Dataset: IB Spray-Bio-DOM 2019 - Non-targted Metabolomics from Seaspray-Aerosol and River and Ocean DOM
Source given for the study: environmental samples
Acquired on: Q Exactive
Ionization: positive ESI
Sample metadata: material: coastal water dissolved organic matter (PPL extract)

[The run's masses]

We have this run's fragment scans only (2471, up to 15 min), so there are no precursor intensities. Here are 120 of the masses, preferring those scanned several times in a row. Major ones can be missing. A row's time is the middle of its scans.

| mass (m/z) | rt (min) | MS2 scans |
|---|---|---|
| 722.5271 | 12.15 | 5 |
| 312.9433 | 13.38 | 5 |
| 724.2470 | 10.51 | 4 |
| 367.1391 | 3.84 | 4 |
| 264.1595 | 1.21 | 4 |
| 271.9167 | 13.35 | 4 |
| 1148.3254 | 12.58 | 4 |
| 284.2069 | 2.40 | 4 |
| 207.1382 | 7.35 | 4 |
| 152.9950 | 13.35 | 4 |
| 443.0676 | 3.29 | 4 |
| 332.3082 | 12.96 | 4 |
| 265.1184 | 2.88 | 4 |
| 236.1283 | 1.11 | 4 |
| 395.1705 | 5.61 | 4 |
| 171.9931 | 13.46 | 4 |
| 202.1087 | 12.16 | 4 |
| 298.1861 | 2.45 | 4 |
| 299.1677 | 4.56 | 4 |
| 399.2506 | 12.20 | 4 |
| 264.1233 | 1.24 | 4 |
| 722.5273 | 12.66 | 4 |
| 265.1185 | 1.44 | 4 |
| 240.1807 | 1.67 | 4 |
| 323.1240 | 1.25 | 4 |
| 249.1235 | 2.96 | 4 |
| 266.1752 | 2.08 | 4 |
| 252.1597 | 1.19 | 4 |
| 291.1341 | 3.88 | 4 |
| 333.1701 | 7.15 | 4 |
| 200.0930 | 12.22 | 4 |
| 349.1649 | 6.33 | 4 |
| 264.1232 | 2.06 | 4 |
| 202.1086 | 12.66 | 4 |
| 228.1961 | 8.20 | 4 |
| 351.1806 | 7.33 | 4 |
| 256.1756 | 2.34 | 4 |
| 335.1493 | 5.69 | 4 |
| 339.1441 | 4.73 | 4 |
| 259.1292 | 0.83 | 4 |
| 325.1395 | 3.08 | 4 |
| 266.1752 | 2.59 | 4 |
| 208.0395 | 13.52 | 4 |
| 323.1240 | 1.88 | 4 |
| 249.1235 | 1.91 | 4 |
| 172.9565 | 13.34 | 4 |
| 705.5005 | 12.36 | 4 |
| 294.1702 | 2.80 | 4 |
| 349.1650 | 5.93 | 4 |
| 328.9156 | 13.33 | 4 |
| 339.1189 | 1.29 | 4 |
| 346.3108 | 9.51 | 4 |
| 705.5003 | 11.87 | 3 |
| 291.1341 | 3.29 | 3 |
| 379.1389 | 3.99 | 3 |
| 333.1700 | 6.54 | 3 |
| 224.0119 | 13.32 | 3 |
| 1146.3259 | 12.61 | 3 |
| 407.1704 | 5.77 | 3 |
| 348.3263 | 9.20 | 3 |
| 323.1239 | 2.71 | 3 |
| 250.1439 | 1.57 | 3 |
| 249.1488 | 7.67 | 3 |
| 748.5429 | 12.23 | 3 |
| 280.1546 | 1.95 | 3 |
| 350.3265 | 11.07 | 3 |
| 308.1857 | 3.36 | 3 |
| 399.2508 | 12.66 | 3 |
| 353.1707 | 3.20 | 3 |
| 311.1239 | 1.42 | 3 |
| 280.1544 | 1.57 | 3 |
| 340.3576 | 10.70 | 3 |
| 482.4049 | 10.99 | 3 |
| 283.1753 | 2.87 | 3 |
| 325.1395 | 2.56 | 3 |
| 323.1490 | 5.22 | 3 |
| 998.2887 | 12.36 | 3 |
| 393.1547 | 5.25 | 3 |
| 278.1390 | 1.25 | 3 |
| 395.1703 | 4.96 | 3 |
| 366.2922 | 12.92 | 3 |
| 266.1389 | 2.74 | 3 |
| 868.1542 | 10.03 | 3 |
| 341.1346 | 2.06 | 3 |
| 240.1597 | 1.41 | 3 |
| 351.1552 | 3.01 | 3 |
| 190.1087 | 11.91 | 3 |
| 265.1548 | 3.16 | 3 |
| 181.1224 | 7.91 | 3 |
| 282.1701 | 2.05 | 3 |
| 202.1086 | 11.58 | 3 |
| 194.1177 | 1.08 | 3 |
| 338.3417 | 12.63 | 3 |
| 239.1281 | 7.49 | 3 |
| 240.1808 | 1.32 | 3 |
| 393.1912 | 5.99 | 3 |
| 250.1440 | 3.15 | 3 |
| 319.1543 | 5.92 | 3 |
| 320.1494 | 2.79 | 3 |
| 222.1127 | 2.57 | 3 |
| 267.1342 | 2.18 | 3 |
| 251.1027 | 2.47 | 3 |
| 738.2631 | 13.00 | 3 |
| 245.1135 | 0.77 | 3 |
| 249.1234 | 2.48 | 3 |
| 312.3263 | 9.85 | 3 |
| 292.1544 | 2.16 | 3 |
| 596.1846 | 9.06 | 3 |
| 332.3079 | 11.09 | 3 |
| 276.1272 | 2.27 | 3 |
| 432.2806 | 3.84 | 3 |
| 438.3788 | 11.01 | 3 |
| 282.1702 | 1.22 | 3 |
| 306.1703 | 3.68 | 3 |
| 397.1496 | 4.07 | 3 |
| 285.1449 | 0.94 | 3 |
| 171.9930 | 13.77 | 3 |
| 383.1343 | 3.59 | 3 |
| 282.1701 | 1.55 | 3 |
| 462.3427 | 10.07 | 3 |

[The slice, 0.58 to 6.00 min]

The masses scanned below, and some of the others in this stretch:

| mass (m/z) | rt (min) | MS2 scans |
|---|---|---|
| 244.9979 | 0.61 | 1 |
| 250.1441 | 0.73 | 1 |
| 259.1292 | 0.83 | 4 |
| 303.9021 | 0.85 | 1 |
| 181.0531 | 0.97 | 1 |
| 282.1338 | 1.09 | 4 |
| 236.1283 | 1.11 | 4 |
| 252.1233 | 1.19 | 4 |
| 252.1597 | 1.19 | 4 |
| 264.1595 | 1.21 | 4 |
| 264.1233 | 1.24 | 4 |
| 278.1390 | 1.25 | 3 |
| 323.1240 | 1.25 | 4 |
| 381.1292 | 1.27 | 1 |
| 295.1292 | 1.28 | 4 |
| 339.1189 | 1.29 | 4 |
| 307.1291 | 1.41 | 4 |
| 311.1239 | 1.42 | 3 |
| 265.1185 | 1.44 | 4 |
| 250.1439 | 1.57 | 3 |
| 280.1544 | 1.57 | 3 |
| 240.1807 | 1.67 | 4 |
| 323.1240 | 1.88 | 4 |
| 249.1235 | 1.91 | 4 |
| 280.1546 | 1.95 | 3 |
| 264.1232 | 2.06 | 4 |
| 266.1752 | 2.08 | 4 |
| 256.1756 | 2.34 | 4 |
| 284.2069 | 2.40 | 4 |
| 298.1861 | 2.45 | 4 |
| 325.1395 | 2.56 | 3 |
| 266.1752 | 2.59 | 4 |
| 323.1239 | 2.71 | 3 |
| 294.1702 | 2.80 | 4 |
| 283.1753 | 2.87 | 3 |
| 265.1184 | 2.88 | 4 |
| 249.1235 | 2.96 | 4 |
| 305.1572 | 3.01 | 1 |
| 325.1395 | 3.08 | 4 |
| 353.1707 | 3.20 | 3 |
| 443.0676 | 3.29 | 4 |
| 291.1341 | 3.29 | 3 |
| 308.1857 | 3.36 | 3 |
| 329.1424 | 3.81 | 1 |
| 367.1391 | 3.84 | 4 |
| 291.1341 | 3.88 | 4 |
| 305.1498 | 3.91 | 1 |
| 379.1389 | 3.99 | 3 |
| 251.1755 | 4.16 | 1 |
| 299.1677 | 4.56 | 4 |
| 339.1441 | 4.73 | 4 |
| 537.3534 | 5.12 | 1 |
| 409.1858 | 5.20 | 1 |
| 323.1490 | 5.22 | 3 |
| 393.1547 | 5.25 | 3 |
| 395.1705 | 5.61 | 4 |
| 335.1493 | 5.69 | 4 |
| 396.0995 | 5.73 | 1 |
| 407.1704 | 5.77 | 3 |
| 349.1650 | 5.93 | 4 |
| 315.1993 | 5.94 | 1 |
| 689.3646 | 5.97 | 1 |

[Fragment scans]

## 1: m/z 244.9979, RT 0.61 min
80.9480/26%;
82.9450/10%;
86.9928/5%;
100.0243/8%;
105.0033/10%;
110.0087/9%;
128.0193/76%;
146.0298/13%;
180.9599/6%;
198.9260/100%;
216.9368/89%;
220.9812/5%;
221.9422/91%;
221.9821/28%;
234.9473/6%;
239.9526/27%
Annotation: Likely inorganic or metal-containing ion. Estimated probability 0.80.

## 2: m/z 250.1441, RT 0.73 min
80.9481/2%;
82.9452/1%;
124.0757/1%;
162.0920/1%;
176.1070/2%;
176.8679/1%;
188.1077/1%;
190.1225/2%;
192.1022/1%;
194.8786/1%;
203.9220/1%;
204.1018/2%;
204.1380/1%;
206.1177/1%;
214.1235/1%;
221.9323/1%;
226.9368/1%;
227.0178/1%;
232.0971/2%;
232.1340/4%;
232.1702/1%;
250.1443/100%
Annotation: The ion is C14H20NO3+. A better scan would help confirm this. Estimated probability 0.98.
Annotated peaks:
124.0757 = C7H10NO+ (C7H10O2 lost)
162.0920 = C10H12NO+ (C4H8O2 lost)
176.1070 = C11H14NO+ (C3H6O2 lost)
188.1077 = C12H14NO+ (C2H6O2 lost)
190.1225 = C12H16NO+ (C2H4O2 lost)
192.1022 = C11H14NO2+ (C3H6O lost)
204.1018 = C12H14NO2+ (C2H6O lost)
204.1380 = C13H18NO+ (CH2O2 lost)
206.1177 = C12H16NO2+ (C2H4O lost)
214.1235 = C14H16NO+ (2 H2O lost)
232.1340 = C14H18NO2+ (H2O lost)
250.1443 = C14H20NO3+ precursor

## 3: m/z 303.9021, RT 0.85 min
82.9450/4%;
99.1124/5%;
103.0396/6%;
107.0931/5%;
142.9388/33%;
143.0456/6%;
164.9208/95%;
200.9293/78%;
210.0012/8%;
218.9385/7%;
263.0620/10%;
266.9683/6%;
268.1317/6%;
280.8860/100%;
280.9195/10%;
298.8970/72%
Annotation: Likely inorganic or metal-containing ion. Estimated probability 0.80.

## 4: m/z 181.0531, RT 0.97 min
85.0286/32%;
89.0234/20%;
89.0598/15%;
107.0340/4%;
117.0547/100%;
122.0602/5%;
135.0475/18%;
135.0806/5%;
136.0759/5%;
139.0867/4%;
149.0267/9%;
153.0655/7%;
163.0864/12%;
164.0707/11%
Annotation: C6H13O4S+; most likely C6H12O4S as [M+H]+. No structure assigned. Estimated probability 0.90.
Annotated peaks:
85.0286 = C4H5O2+
89.0234 = C3H5O3+ (C3H8OS lost)
89.0598 = C4H9O2+ (C2H4O2S lost)
107.0340 = C3H7O4+ (C3H6S lost)
117.0547 = C5H9O3+ (CH4OS lost)
135.0475 = C5H11O2S+ (CH2O2 lost)
149.0267 = C5H9O3S+ (CH4O lost)

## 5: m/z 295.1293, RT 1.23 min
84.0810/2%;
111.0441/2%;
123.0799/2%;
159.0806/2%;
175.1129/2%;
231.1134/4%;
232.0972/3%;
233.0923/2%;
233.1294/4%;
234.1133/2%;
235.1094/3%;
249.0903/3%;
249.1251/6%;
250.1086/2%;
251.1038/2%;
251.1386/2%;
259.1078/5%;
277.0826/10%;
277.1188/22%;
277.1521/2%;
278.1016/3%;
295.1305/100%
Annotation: The ion is C14H19N2O5+. Estimated probability 1.00.
Annotated peaks:
84.0810 = C5H10N+
111.0441 = C6H7O2+ (C8H12N2O3 lost)
123.0799 = C8H11O+ (C6H8N2O4 lost)
159.0806 = C11H11O+ (C3H8N2O4 lost)
175.1129 = C12H15O+ (C2H4N2O4 lost)
231.1134 = C13H15N2O2+ (CH2O2 + H2O lost)
232.0972 = C13H14NO3+ (CH5NO2 lost)
233.0923 = C12H13N2O3+ (C2H6O2 lost)
233.1294 = C13H17N2O2+ (CH2O3 lost)
234.1133 = C13H16NO3+ (CH3NO2 lost)
250.1086 = C13H16NO4+ (CH3NO lost)
251.1038 = C12H15N2O4+ (C2H4O lost)
251.1386 = C13H19N2O3+ (CO2 lost)
259.1078 = C14H15N2O3+ (2 H2O lost)
277.1188 = C14H17N2O4+ (H2O lost)
278.1016 = C14H16NO5+ (NH3 lost)
295.1305 = C14H19N2O5+ precursor

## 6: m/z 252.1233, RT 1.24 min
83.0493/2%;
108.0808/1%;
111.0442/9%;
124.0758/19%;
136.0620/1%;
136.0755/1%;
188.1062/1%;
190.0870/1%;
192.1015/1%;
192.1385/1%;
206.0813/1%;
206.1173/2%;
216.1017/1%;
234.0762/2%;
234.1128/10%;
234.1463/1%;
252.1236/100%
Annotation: The ion is C13H18NO4+. Estimated probability 1.00.
Annotated peaks:
83.0493 = C5H7O+ (C8H11NO3 lost)
108.0808 = C7H10N+ (C6H8O4 lost)
111.0442 = C6H7O2+ (C7H11NO2 lost)
124.0758 = C7H10NO+ (C6H8O3 lost)
136.0755 = C8H10NO+ (C5H8O3 lost)
188.1062 = C12H14NO+ (CH2O2 + H2O lost)
190.0870 = C11H12NO2+ (C2H6O2 lost)
192.1015 = C11H14NO2+ (C2H4O2 lost)
206.0813 = C11H12NO3+ (C2H6O lost)
206.1173 = C12H16NO2+ (CH2O2 lost)
216.1017 = C13H14NO2+ (2 H2O lost)
234.1128 = C13H16NO3+ (H2O lost)
252.1236 = C13H18NO4+ precursor

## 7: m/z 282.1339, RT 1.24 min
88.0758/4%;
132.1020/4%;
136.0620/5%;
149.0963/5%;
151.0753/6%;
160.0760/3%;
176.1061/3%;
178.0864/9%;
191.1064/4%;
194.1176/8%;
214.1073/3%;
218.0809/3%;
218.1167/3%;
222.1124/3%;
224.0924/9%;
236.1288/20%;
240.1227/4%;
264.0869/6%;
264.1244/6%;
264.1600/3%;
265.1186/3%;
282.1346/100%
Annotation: C14H20NO5+; most likely C14H19NO5 as [M+H]+. No structure assigned. Estimated probability 0.90.
Annotated peaks:
88.0758 = C4H10NO+ (C10H10O4 lost)
132.1020 = C6H14NO2+ (C8H6O3 lost)
149.0963 = C10H13O+ (C4H7NO4 lost)
151.0753 = C9H11O2+ (C5H9NO3 lost)
160.0760 = C10H10NO+ (C4H10O4 lost)
178.0864 = C10H12NO2+ (C4H8O3 lost)
191.1064 = C12H15O2+ (C2H5NO3 lost)
194.1176 = C11H16NO2+ (C3H4O3 lost)
214.1073 = C10H16NO4+ (C4H4O lost)
218.0809 = C12H12NO3+
222.1124 = C12H16NO3+ (C2H4O2 lost)
224.0924 = C11H14NO4+ (C3H6O lost)
236.1288 = C13H18NO3+ (CH2O2 lost)
240.1227 = C12H18NO4+ (C2H2O lost)
282.1346 = C14H20NO5+ precursor
Structure candidates for C14H19NO5 [M+H]+, most likely first:
CC(=O)C=CC=C(C)C1CNC(C(=O)O)C1CC(=O)O (in silico): 22%
something else: 78%

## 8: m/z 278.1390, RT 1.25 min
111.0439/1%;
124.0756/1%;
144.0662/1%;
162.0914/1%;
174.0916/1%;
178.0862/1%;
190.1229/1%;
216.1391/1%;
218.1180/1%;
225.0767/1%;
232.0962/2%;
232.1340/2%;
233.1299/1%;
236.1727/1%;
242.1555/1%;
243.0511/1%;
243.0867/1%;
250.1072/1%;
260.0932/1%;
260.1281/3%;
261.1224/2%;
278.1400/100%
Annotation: The ion is C15H20NO4+. Estimated probability 1.00.
Annotated peaks:
111.0439 = C6H7O2+ (C9H13NO2 lost)
124.0756 = C7H10NO+ (C8H10O3 lost)
144.0662 = C6H10NO3+ (C9H10O lost)
162.0914 = C10H12NO+ (C5H8O3 lost)
174.0916 = C11H12NO+ (C4H8O3 lost)
178.0862 = C10H12NO2+ (C5H8O2 lost)
190.1229 = C12H16NO+ (C3H4O3 lost)
216.1391 = C14H18NO+ (CH2O3 lost)
218.1180 = C13H16NO2+ (C2H4O2 lost)
232.0962 = C13H14NO3+ (C2H6O lost)
232.1340 = C14H18NO2+ (CH2O2 lost)
250.1072 = C13H16NO4+ (C2H4 lost)
260.1281 = C15H18NO3+ (H2O lost)
278.1400 = C15H20NO4+ precursor

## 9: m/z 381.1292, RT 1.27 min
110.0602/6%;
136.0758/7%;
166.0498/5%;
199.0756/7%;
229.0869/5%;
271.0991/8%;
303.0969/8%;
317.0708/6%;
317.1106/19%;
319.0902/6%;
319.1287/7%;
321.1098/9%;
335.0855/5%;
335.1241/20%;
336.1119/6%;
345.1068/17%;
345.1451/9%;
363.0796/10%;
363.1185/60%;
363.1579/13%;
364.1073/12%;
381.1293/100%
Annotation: Ion formula probably C17H21N2O8+. A better scan would help confirm this. Estimated probability 0.89.
Annotated peaks:
110.0602 = C6H8NO+
136.0758 = C8H10NO+
166.0498 = C8H8NO3+
199.0756 = C13H11O2+ (C4H10N2O6 lost)
229.0869 = C14H13O3+ (C3H8N2O5 lost)
303.0969 = C15H15N2O5+ (C2H6O3 lost)
317.1106 = C13H19NO8+•
319.1287 = C16H19N2O5+ (CH2O3 lost)
335.1241 = C16H19N2O6+ (CH2O2 lost)
363.1185 = C17H19N2O7+ (H2O lost)
381.1293 = C17H21N2O8+ precursor

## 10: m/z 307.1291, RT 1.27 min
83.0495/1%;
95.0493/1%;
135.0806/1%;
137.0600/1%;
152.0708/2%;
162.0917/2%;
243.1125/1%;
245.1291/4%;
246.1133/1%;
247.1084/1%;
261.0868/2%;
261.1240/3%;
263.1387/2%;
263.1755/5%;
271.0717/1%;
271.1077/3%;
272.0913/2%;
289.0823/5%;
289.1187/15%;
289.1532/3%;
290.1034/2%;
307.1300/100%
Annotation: The ion is C15H19N2O5+. Estimated probability 1.00.
Annotated peaks:
83.0495 = C5H7O+
95.0493 = C6H7O+
135.0806 = C9H11O+ (C6H8N2O4 lost)
137.0600 = C8H9O2+ (C7H10N2O3 lost)
152.0708 = C8H10NO2+ (C7H9NO3 lost)
162.0917 = C10H12NO+ (C5H7NO4 lost)
243.1125 = C14H15N2O2+ (CH2O2 + H2O lost)
245.1291 = C14H17N2O2+ (CH2O3 lost)
246.1133 = C14H16NO3+ (CH3NO2 lost)
247.1084 = C13H15N2O3+ (C2H4O2 lost)
261.0868 = C13H13N2O4+ (C2H6O lost)
261.1240 = C14H17N2O3+ (CH2O2 lost)
263.1387 = C14H19N2O3+ (CO2 lost)
271.1077 = C15H15N2O3+ (2 H2O lost)
272.0913 = C15H14NO4+ (H2O + NH3 lost)
289.1187 = C15H17N2O4+ (H2O lost)
290.1034 = C15H16NO5+ (NH3 lost)
307.1300 = C15H19N2O5+ precursor

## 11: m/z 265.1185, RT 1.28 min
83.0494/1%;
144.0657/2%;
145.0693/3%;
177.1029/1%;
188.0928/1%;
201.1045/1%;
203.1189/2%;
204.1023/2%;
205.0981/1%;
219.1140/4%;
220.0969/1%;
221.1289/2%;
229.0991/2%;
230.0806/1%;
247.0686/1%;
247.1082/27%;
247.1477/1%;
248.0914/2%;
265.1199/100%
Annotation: The ion is C13H17N2O4+. Estimated probability 1.00.
Annotated peaks:
83.0494 = C5H7O+ (C8H10N2O3 lost)
144.0657 = C6H10NO3+ (C7H7NO lost)
177.1029 = C10H13N2O+ (C3H4O3 lost)
188.0928 = C8H14NO4+ (C5H3N lost)
203.1189 = C12H15N2O+ (CH2O3 lost)
204.1023 = C12H14NO2+ (CH3NO2 lost)
205.0981 = C11H13N2O2+ (C2H4O2 lost)
219.1140 = C12H15N2O2+ (CH2O2 lost)
220.0969 = C12H14NO3+ (CH3NO lost)
221.1289 = C12H17N2O2+ (CO2 lost)
230.0806 = C13H12NO3+ (H2O + NH3 lost)
247.1082 = C13H15N2O3+ (H2O lost)
248.0914 = C13H14NO4+ (NH3 lost)
265.1199 = C13H17N2O4+ precursor

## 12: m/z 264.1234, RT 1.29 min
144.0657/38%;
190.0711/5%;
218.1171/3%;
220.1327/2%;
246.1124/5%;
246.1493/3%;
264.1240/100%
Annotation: The ion is C14H18NO4+. Estimated probability 1.00.
Annotated peaks:
144.0657 = C6H10NO3+ (C8H8O lost)
218.1171 = C13H16NO2+ (CH2O2 lost)
220.1327 = C13H18NO2+ (CO2 lost)
246.1124 = C14H16NO3+ (H2O lost)
264.1240 = C14H18NO4+ precursor

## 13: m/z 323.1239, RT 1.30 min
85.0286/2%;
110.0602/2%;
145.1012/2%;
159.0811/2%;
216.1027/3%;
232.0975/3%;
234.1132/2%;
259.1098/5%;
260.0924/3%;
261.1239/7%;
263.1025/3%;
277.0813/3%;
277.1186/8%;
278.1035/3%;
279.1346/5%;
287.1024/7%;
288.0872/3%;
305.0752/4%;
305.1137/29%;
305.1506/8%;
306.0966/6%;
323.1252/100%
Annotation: The ion is C15H19N2O6+. Estimated probability 0.99.
Annotated peaks:
85.0286 = C4H5O2+
110.0602 = C6H8NO+
145.1012 = C11H13+ (C4H6N2O6 lost)
159.0811 = C11H11O+ (C4H8N2O5 lost)
216.1027 = C13H14NO2+ (C2H5NO4 lost)
232.0975 = C13H14NO3+ (C2H5NO3 lost)
234.1132 = C13H16NO3+ (C2H3NO3 lost)
260.0924 = C14H14NO4+ (CH5NO2 lost)
261.1239 = C14H17N2O3+ (CH2O3 lost)
263.1025 = C13H15N2O4+ (C2H4O2 lost)
277.0813 = C13H13N2O5+ (C2H6O lost)
277.1186 = C14H17N2O4+ (CH2O2 lost)
278.1035 = C14H16NO5+ (CH3NO lost)
279.1346 = C14H19N2O4+ (CO2 lost)
287.1024 = C15H15N2O4+ (2 H2O lost)
288.0872 = C15H14NO5+ (H2O + NH3 lost)
305.1137 = C15H17N2O5+ (H2O lost)
306.0966 = C15H16NO6+ (NH3 lost)
323.1252 = C15H19N2O6+ precursor

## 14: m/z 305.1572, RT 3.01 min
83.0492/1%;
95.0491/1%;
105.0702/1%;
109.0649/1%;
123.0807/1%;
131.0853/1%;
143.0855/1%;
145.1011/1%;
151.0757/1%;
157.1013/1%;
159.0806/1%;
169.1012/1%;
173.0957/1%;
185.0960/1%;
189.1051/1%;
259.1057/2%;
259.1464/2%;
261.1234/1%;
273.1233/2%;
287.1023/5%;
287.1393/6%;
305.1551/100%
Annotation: By mass alone: 169.1012 C13H13+, 157.1013 C12H13+, 151.0757 C9H11O2+, 145.1011 C11H13+, 143.0855 C11H11+, 131.0853 C10H11+, 123.0807 C8H11O+, 109.0649 C7H9O+, 105.0702 C8H9+, 95.0491 C6H7O+, 83.0492 C5H7O+.

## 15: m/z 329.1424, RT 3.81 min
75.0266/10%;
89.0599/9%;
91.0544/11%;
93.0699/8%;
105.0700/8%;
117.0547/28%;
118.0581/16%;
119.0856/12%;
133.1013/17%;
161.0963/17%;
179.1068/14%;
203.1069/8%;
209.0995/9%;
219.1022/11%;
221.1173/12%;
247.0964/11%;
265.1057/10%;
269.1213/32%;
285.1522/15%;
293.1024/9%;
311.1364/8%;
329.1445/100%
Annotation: Neutral losses: CO2 to 285.1522, C2H4O2 to 269.1213. By mass alone: 133.1013 C10H13+, 119.0856 C9H11+, 117.0547 C5H9O3+, 105.0700 C8H9+, 93.0699 C7H9+, 91.0544 C7H7+, 89.0599 C4H9O2+. Candidate ion formulas, none certain: C16H25O5S+ 0.24.

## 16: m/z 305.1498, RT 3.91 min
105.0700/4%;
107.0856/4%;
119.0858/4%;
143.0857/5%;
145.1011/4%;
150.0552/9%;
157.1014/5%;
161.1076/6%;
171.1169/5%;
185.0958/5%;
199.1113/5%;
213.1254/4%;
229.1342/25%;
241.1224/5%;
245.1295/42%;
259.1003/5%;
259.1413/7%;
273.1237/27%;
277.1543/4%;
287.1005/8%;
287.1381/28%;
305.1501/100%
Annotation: C16H21N2O4+; most likely C16H20N2O4 as [M+H]+. No structure assigned. Estimated probability 0.80.
Annotated peaks:
105.0700 = C8H9+
107.0856 = C8H11+ (C8H10N2O4 lost)
119.0858 = C9H11+ (C7H10N2O4 lost)
143.0857 = C11H11+ (C5H10N2O4 lost)
145.1011 = C11H13+ (C5H8N2O4 lost)
150.0552 = C8H8NO2+ (C8H13NO2 lost)
157.1014 = C12H13+ (C4H8N2O4 lost)
161.1076 = C10H13N2+ (C6H8O4 lost)
171.1169 = C13H15+ (C3H6N2O4 lost)
185.0958 = C13H13O+ (C3H8N2O3 lost)
199.1113 = C14H15O+ (C2H6N2O3 lost)
229.1342 = C14H17N2O+ (C2H4O3 lost)
245.1295 = C14H17N2O2+ (C2H4O2 lost)
273.1237 = C15H17N2O3+ (CH4O lost)
277.1543 = C15H21N2O3+ (CO lost)
305.1501 = C16H21N2O4+ precursor

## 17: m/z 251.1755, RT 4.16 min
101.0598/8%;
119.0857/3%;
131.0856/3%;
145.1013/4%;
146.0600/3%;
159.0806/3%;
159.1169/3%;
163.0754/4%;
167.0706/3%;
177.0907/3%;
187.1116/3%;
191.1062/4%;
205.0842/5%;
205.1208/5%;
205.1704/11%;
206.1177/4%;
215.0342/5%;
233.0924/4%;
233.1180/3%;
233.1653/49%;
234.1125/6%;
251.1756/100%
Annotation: The ion is C14H23N2O2+. A better scan would help confirm this. Estimated probability 0.91.
Annotated peaks:
101.0598 = C5H9O2+ (C9H14N2 lost)
119.0857 = C9H11+ (C5H12N2O2 lost)
131.0856 = C10H11+ (C4H12N2O2 lost)
145.1013 = C11H13+ (C3H10N2O2 lost)
159.0806 = C11H11O+
159.1169 = C12H15+ (C2H8N2O2 lost)
163.0754 = C10H11O2+ (C4H12N2 lost)
177.0907 = C11H13O2+ (C3H10N2 lost)
187.1116 = C13H15O+
191.1062 = C12H15O2+ (C2H8N2 lost)
205.1704 = C13H21N2+ (CH2O2 lost)
206.1177 = C12H16NO2+ (C2H7N lost)
233.1653 = C14H21N2O+ (H2O lost)
251.1756 = C14H23N2O2+ precursor

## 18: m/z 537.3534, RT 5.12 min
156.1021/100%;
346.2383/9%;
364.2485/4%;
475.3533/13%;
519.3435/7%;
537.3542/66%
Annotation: C29H49N2O7+; most likely C29H48N2O7 as [M+H]+. No structure assigned. Estimated probability 0.85.
Annotated peaks:
156.1021 = C8H14NO2+
346.2383 = C21H32NO3+ (C8H17NO4 lost)
364.2485 = C21H34NO4+ (C8H15NO3 lost)
475.3533 = C28H47N2O4+ (CH2O3 lost)
519.3435 = C29H47N2O6+ (H2O lost)
537.3542 = C29H49N2O7+ precursor

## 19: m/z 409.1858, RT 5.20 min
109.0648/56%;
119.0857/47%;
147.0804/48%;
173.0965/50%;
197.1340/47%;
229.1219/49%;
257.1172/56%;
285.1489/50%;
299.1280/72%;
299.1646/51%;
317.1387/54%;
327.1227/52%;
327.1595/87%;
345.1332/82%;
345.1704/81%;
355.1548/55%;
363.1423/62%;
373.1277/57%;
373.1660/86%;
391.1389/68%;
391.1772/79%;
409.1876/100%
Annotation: C21H29O8+; most likely C21H28O8 as [M+H]+. No structure assigned. Estimated probability 0.87.
Annotated peaks:
109.0648 = C7H9O+
119.0857 = C9H11+
147.0804 = C10H11O+
173.0965 = C12H13O+
229.1219 = C15H17O2+ (C6H12O6 lost)
257.1172 = C16H17O3+ (C5H12O5 lost)
285.1489 = C18H21O3+ (C3H8O5 lost)
299.1280 = C18H19O4+
299.1646 = C19H23O3+ (C2H6O5 lost)
317.1387 = C18H21O5+ (C3H8O3 lost)
327.1227 = C19H19O5+
327.1595 = C20H23O4+
345.1332 = C19H21O6+
345.1704 = C20H25O5+ (CH2O2 + H2O lost)
355.1548 = C21H23O5+ (3 H2O lost)
373.1660 = C21H25O6+ (2 H2O lost)
409.1876 = C21H29O8+ precursor

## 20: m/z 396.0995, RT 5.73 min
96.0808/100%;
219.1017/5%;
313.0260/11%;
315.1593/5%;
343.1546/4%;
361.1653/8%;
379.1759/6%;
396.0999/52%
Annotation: Candidate ion formulas, none certain: C21H19NO5P+ 0.66. If C21H19NO5P+: assigned ions: 313.0260 C16H10O5P+, 96.0808 C6H10N+.

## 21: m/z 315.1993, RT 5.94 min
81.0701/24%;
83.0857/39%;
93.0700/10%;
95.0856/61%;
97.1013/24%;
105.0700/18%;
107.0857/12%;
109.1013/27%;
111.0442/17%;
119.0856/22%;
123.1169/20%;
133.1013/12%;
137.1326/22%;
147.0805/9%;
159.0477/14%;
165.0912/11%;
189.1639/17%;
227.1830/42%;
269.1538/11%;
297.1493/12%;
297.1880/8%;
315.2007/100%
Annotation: Neutral losses: H2O to 297.1880. Candidate ion formulas, none certain: C17H31O3S+ 0.50. If C17H31O3S+: assigned product ions: 297.1880 C17H29O2S+, 227.1830 C14H27S+, 189.1639 C14H21+, 165.0912 C10H13O2+, 159.0477 C7H11O2S+, 147.0805 C10H11O+, 137.1326 C10H17+, 133.1013 C10H13+, 123.1169 C9H15+, 119.0856 C9H11+, 111.0442 C6H7O2+, 109.1013 C8H13+, 107.0857 C8H11+, 105.0700 C8H9+, 97.1013 C7H13+, 95.0856 C7H11+, 93.0700 C7H9+, 83.0857 C6H11+, 81.0701 C6H9+. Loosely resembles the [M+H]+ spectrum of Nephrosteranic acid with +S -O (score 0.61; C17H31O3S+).

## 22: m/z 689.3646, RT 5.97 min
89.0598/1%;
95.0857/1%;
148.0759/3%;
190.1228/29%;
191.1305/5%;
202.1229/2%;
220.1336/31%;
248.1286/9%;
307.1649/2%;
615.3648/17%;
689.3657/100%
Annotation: Neutral losses: C2H2O3 to 615.3648. Candidate ion formulas, none certain: C36H53N2O11+ 0.24.

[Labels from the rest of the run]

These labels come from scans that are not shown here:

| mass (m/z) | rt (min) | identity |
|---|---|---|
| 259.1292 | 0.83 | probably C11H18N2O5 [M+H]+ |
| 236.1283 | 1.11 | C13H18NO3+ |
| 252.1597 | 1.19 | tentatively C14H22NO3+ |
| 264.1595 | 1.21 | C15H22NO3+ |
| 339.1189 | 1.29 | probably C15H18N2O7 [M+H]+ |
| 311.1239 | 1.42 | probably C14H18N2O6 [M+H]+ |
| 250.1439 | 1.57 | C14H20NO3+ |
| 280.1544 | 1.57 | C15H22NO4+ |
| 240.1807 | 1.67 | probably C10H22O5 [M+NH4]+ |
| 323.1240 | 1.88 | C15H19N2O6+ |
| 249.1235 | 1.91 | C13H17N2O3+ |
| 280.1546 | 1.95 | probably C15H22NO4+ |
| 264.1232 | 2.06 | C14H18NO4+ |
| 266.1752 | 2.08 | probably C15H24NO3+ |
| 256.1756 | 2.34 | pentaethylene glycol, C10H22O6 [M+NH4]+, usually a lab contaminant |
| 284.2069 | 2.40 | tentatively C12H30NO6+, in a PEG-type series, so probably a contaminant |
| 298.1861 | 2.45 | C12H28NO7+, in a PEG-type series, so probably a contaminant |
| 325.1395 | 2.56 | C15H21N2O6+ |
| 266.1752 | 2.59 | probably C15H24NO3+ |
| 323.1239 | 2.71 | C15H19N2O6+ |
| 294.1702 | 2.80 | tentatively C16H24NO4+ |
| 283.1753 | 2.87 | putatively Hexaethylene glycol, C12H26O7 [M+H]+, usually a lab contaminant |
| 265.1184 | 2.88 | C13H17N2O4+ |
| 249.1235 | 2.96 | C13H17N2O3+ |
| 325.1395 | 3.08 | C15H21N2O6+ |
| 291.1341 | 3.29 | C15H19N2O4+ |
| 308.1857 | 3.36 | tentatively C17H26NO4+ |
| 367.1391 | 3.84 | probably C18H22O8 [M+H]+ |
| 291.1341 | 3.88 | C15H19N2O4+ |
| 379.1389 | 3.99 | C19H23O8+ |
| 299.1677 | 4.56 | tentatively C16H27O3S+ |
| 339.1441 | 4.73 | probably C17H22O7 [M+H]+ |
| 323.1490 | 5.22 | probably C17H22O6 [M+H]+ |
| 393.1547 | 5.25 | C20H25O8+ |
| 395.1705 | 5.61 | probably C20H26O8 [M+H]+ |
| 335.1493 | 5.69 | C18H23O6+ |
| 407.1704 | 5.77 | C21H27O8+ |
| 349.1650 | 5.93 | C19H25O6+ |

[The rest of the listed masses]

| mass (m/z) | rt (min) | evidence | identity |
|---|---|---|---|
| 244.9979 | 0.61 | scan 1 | probably an inorganic or metal-containing ion |
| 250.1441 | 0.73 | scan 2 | probably C14H20NO3+ |
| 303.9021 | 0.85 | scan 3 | probably an inorganic or metal-containing ion |
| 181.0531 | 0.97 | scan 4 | probably C6H12O4S [M+H]+ |
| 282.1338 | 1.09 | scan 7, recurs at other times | probably C14H19NO5 [M+H]+ (perhaps background, or a peak's tail) |
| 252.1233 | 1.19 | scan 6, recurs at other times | C13H18NO4+ (perhaps background, or a peak's tail) |
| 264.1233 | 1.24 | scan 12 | C14H18NO4+ |
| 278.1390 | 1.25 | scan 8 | C15H20NO4+ |
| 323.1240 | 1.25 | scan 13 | C15H19N2O6+ |
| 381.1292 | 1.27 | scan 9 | tentatively C17H21N2O8+ |
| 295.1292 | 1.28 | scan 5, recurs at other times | C14H19N2O5+ (perhaps background, or a peak's tail) |
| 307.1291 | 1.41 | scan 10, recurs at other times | C15H19N2O5+ (perhaps background, or a peak's tail) |
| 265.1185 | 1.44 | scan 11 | C13H17N2O4+ |
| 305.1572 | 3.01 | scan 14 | unknown |
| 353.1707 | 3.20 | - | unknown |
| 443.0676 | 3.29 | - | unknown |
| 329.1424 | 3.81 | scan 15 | unknown |
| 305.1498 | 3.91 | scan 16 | probably C16H20N2O4 [M+H]+ |
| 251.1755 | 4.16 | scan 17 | probably C14H23N2O2+ |
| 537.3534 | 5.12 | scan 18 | probably C29H48N2O7 [M+H]+ |
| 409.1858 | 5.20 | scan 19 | probably C21H28O8 [M+H]+ |
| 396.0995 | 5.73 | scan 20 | unknown |
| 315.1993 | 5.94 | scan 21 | unknown |
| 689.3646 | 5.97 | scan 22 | unknown |